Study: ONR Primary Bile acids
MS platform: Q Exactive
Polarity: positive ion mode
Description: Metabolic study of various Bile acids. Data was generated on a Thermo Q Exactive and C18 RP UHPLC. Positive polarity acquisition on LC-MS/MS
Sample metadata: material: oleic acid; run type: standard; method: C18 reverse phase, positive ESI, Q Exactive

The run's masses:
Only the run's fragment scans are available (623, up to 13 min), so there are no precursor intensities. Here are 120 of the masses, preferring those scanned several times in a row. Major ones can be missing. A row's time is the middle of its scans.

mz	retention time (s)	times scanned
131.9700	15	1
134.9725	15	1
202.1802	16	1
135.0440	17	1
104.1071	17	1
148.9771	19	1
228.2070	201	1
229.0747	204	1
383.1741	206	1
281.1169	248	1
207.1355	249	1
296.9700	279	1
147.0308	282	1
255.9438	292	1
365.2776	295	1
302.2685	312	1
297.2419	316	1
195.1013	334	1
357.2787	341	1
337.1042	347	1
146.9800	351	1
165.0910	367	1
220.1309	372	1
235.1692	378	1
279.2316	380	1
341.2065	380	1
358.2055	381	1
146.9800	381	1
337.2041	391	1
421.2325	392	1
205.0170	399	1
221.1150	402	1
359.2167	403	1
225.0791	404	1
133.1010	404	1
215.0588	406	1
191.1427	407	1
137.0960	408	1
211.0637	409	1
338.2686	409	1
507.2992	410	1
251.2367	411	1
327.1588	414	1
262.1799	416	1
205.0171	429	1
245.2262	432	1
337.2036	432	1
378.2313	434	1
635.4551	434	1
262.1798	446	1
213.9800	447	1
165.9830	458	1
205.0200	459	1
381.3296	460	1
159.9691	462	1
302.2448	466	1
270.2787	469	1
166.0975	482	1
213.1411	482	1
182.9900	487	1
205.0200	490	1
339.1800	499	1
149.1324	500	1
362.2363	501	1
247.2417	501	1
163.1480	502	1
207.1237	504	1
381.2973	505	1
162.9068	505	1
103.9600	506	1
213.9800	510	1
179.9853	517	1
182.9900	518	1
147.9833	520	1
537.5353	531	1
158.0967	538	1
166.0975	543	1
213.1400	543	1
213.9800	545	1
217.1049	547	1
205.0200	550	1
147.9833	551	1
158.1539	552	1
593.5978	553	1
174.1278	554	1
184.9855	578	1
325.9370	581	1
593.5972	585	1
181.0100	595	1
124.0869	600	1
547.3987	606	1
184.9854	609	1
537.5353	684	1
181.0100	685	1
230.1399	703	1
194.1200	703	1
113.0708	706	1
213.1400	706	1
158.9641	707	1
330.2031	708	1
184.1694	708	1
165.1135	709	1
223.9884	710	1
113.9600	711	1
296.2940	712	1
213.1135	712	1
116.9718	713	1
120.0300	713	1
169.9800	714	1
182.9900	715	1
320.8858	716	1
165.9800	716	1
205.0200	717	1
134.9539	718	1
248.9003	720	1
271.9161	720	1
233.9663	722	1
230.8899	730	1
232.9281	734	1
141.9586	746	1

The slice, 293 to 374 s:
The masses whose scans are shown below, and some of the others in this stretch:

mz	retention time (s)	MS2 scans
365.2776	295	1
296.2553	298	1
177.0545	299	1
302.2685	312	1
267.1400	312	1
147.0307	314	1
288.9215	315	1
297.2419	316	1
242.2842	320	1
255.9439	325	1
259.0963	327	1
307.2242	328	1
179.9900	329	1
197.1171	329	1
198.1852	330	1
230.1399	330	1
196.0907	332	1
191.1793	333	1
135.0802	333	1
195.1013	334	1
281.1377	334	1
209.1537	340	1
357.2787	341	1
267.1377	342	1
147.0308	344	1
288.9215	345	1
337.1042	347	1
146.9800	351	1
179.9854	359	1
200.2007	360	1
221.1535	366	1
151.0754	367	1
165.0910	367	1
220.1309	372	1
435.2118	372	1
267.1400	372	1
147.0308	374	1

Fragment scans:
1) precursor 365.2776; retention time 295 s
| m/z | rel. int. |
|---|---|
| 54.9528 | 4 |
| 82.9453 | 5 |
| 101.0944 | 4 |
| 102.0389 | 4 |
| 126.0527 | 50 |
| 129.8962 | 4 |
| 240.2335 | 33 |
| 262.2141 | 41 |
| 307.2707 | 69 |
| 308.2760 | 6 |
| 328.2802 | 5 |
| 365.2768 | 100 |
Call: The ion is C19H38N2NaO3+.

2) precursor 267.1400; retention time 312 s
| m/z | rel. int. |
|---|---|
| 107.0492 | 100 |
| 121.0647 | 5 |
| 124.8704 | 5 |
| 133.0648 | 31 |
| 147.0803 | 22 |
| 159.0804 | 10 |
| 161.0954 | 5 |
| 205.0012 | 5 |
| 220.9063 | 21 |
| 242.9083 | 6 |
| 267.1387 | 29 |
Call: Best ion formula, uncertain: C18H19O2+.
Chance of each structure for C18H22O4 [M+H-2H2O]+:
Enterodiol, OCC(Cc1cccc(O)c1)C(CO)Cc1cccc(O)c1: 20%
none of these: 80%
Peak formulas, by exact mass:
m/z 107.0492 C7H7O+
m/z 121.0647 C8H9O+
m/z 133.0648 C9H9O+
m/z 147.0803 C10H11O+
m/z 159.0804 C11H11O+
m/z 161.0954 C11H13O+
m/z 267.1387 precursor

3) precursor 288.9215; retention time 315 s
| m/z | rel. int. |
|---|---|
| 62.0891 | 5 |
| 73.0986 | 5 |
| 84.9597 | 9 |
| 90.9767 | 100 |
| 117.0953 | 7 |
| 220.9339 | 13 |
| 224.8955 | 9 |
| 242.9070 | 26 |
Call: Reads as inorganic or metal-containing ion. This scan alone may not settle the call.

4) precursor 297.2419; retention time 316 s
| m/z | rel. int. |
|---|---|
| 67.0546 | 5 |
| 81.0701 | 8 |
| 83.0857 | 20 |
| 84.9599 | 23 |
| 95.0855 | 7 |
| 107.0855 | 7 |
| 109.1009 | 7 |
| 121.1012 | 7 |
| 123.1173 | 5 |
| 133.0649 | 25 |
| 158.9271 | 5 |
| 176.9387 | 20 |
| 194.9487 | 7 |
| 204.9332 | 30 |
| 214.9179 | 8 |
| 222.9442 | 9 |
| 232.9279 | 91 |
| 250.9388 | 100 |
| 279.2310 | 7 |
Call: The ion is C18H33O3+. Some main peaks are unassigned, so the spectrum may be mixed.

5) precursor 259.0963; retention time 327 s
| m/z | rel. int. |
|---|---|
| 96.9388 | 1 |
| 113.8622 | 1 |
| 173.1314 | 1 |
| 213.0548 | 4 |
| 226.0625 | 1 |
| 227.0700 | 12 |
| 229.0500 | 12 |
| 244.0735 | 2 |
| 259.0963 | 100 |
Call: The ion is C15H15O4+.
Peak formulas, by exact mass:
m/z 213.0548 C13H9O3+ (C2H6O lost)
m/z 227.0700 C14H11O3+ (CH4O lost)
m/z 229.0500 C13H9O4+ (C2H6 lost)
m/z 244.0735 C14H12O4+•
m/z 259.0963 precursor

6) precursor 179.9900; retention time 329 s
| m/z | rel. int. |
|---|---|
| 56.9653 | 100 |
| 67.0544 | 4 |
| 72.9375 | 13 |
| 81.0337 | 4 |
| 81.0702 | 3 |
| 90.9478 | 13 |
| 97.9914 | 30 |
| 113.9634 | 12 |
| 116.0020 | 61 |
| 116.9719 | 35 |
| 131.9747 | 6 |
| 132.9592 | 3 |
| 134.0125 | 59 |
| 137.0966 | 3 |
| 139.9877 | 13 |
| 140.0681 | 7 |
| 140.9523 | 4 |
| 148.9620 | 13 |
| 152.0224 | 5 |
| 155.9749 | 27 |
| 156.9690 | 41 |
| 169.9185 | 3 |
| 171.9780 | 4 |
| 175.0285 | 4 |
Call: Reads as inorganic or metal-containing ion.

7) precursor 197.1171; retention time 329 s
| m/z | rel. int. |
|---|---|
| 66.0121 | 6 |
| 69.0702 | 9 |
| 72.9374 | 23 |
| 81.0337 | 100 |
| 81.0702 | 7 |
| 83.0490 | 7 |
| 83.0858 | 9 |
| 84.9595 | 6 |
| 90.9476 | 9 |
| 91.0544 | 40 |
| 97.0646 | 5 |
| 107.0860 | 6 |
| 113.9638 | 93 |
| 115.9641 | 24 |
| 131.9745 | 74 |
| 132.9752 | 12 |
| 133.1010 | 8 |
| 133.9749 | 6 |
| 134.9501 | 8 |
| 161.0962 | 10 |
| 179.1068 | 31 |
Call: The ion is C11H17O3+.

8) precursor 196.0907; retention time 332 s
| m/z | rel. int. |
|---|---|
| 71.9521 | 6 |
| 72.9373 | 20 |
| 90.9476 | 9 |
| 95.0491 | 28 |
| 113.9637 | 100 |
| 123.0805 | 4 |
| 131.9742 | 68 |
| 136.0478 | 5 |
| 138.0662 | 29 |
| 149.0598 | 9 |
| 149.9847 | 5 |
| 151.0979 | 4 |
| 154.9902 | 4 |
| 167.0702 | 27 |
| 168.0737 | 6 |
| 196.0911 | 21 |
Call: Unknown.

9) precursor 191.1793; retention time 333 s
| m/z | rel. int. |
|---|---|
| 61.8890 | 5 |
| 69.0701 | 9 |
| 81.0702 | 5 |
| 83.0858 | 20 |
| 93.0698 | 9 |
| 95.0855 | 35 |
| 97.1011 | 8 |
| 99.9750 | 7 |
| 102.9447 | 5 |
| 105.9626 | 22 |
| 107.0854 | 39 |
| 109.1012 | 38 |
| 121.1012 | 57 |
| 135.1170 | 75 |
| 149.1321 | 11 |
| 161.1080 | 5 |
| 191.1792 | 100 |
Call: The ion is C14H23+.
Peak formulas, by exact mass:
m/z 69.0701 C5H9+
m/z 81.0702 C6H9+
m/z 83.0858 C6H11+
m/z 93.0698 C7H9+ (C7H14 lost)
m/z 95.0855 C7H11+ (C7H12 lost)
m/z 97.1011 C7H13+ (C7H10 lost)
m/z 107.0854 C8H11+ (C6H12 lost)
m/z 109.1012 C8H13+ (C6H10 lost)
m/z 121.1012 C9H13+ (C5H10 lost)
m/z 135.1170 C10H15+ (C4H8 lost)
m/z 149.1321 C11H17+ (C3H6 lost)
m/z 191.1792 precursor

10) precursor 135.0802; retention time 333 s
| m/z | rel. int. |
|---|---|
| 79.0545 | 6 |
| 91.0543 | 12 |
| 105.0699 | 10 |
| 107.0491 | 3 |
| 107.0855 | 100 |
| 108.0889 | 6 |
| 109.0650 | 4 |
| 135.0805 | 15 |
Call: The ion is C9H11O+. Likely class: Benzene and substituted derivatives.
Peak formulas, by exact mass:
m/z 79.0545 C6H7+ (C3H4O lost)
m/z 91.0543 C7H7+ (C2H4O lost)
m/z 105.0699 C8H9+ (CH2O lost)
m/z 107.0855 C8H11+ (CO lost)
m/z 109.0650 C7H9O+ (C2H2 lost)
m/z 135.0805 precursor

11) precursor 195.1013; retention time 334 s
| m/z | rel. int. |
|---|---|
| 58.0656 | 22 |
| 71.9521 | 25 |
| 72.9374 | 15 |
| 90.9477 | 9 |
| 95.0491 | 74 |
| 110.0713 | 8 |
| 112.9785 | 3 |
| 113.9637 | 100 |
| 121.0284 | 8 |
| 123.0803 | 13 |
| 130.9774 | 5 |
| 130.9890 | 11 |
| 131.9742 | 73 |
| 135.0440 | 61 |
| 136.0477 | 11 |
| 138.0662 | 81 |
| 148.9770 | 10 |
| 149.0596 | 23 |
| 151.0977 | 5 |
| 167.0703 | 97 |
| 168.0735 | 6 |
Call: Likely formula C11H14O3 ([M+H]+, ion C11H15O3+).

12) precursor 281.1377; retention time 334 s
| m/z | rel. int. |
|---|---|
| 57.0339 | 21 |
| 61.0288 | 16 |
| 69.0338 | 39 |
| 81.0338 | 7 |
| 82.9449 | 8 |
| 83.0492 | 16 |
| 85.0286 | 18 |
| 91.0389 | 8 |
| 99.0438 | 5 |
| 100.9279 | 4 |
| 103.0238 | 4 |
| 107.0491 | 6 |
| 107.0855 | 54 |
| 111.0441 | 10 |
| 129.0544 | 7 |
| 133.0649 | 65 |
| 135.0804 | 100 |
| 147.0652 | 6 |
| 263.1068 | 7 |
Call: The ion is C15H21O5+.
Peak formulas, by exact mass:
m/z 57.0339 C3H5O+
m/z 61.0288 C2H5O2+
m/z 69.0338 C4H5O+
m/z 81.0338 C5H5O+
m/z 83.0492 C5H7O+
m/z 85.0286 C4H5O2+
m/z 91.0389 C3H7O3+
m/z 99.0438 C5H7O2+
m/z 107.0491 C7H7O+
m/z 107.0855 C8H11+
m/z 111.0441 C6H7O2+
m/z 129.0544 C6H9O3+
m/z 133.0649 C9H9O+
m/z 135.0804 C9H11O+
m/z 147.0652 C6H11O4+

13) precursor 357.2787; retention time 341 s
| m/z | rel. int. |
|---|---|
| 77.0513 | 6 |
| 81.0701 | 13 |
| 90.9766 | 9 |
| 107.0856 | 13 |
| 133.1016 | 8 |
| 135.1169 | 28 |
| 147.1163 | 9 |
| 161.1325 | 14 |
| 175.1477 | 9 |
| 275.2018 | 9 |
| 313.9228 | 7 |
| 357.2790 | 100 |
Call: The ion is C24H37O2+. Likely class: Steroids and steroid derivatives.
Peak formulas, by exact mass:
m/z 81.0701 C6H9+
m/z 107.0856 C8H11+
m/z 133.1016 C10H13+
m/z 135.1169 C10H15+
m/z 147.1163 C11H15+
m/z 161.1325 C12H17+
m/z 175.1477 C13H19+
m/z 357.2790 precursor

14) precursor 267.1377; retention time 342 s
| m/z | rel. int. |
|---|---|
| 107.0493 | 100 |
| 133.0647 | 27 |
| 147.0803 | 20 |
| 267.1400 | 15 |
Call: Likely formula C18H18O2 ([M+H]+, ion C18H19O2+).
Chance of each structure for C18H18O2 [M+H]+:
4b,5,6,10b,11,12-hexahydrochrysene-2,8-diol, Oc1ccc2c(c1)CCC1c3ccc(O)cc3CCC21: 4%
Oc1ccc2c(c1)CCC1(C2)Cc2ccc(O)cc2C1: 4%
Oc1ccc2c(c1)CC1(CC2)Cc2ccc(O)cc2C1: 4%
none of these: 88%
Peak formulas, by exact mass:
m/z 107.0493 C7H7O+
m/z 133.0647 C9H9O+
m/z 147.0803 C10H11O+
m/z 267.1400 precursor

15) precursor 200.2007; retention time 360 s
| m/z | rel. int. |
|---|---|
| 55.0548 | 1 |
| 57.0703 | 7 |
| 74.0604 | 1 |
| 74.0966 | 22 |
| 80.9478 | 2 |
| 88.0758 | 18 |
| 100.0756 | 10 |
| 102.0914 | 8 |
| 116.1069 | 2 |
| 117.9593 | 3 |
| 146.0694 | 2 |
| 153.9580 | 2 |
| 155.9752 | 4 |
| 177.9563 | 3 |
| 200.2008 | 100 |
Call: Likely formula C12H25NO ([M+H]+, ion C12H26NO+).
Chance of each structure for C12H25NO [M+H]+:
N,N-diethyloctanamide, CCCCCCCC(=O)N(CC)CC: 23%
Dodecanamide, CCCCCCCCCCCC(N)=O: 4%
none of these: 73%
Peak formulas, by exact mass:
m/z 55.0548 C4H7+
m/z 57.0703 C4H9+
m/z 74.0604 C3H8NO+
m/z 74.0966 C4H12N+
m/z 88.0758 C4H10NO+
m/z 100.0756 C5H10NO+
m/z 102.0914 C5H12NO+ (C7H14 lost)
m/z 116.1069 C6H14NO+ (C6H12 lost)
m/z 200.2008 precursor

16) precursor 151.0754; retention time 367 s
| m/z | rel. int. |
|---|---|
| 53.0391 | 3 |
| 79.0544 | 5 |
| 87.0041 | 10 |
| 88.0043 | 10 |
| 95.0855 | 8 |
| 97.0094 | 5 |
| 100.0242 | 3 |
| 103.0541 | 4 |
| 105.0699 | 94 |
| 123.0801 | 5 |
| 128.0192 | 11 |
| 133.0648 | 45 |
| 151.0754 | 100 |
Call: Likely formula C9H10O2 ([M+H]+, ion C9H11O2+).
Peak formulas, by exact mass:
m/z 79.0544 C6H7+ (C3H4O2 lost)
m/z 95.0855 C7H11+ (C2O2 lost)
m/z 105.0699 C8H9+ (CH2O2 lost)
m/z 123.0801 C8H11O+ (CO lost)
m/z 133.0648 C9H9O+ (H2O lost)
m/z 151.0754 precursor

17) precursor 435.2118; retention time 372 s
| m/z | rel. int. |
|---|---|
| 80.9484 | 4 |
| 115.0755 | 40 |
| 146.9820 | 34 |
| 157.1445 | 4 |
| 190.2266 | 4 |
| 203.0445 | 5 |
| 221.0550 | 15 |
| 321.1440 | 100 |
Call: Likely formula C18H37O8P ([M+Na]+, ion C18H37NaO8P+).
Chance of each structure for C18H37O8P [M+Na]+:
bis(2-butoxyethyl) 2-(4-oxobutoxy)ethyl phosphate, CCCCOCCOP(=O)(OCCOCCCC)OCCOCCCC=O: 11%
CCCCOCCOP(=O)(OCCOCCCC)OCCOC(=O)CCC (in silico): 8%
CCCCOCCOP(=O)(OCCOCCCC)OCCOC(=O)C(C)C (in silico): 3%
none of these: 78%
Peak formulas, by exact mass:
m/z 115.0755 C6H11O2+
m/z 146.9820 C2H5NaO4P+
m/z 203.0445 C6H13NaO4P+
m/z 221.0550 C6H15NaO5P+
m/z 321.1440 C12H27NaO6P+

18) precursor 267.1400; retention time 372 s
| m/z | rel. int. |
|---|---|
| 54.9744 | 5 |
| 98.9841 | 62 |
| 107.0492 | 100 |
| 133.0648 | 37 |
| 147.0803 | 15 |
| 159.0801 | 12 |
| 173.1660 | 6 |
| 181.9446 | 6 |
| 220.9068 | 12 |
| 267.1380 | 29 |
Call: Best ion formula, uncertain: C18H19O2+.
Chance of each structure for C18H22O4 [M+H-2H2O]+:
Enterodiol, OCC(Cc1cccc(O)c1)C(CO)Cc1cccc(O)c1: 20%
none of these: 80%
Peak formulas, by exact mass:
m/z 107.0492 C7H7O+
m/z 133.0648 C9H9O+
m/z 147.0803 C10H11O+
m/z 159.0801 C11H11O+
m/z 267.1380 precursor

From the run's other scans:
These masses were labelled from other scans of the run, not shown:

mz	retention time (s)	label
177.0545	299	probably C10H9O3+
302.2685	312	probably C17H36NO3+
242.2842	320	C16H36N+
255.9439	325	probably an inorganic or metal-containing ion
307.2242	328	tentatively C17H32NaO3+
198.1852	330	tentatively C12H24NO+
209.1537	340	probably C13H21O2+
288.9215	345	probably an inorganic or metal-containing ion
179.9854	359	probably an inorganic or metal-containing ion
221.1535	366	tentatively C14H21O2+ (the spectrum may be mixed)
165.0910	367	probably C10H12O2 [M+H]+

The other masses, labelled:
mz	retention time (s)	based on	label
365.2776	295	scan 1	probably C19H38N2NaO3+
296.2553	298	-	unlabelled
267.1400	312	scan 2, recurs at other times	tentatively C18H19O2+ (perhaps background, or a peak's tail)
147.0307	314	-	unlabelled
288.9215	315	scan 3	probably an inorganic or metal-containing ion
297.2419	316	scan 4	probably C18H33O3+ (the spectrum may be mixed)
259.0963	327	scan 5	C15H15O4+
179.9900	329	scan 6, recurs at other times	probably an inorganic or metal-containing ion (perhaps background, or a peak's tail)
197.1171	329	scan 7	probably C11H17O3+
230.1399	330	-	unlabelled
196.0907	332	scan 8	unlabelled
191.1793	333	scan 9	C14H23+
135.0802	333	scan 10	C9H11O+
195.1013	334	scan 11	probably C11H14O3 [M+H]+
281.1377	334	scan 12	C15H21O5+
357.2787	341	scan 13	C24H37O2+
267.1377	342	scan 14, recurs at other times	probably C18H18O2 [M+H]+ (perhaps background, or a peak's tail)
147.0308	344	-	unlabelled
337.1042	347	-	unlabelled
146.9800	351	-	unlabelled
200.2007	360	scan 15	probably C12H25NO [M+H]+
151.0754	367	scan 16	probably C9H10O2 [M+H]+
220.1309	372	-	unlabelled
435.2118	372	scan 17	probably C18H37O8P [M+Na]+
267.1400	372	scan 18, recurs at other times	tentatively C18H19O2+ (perhaps background, or a peak's tail)
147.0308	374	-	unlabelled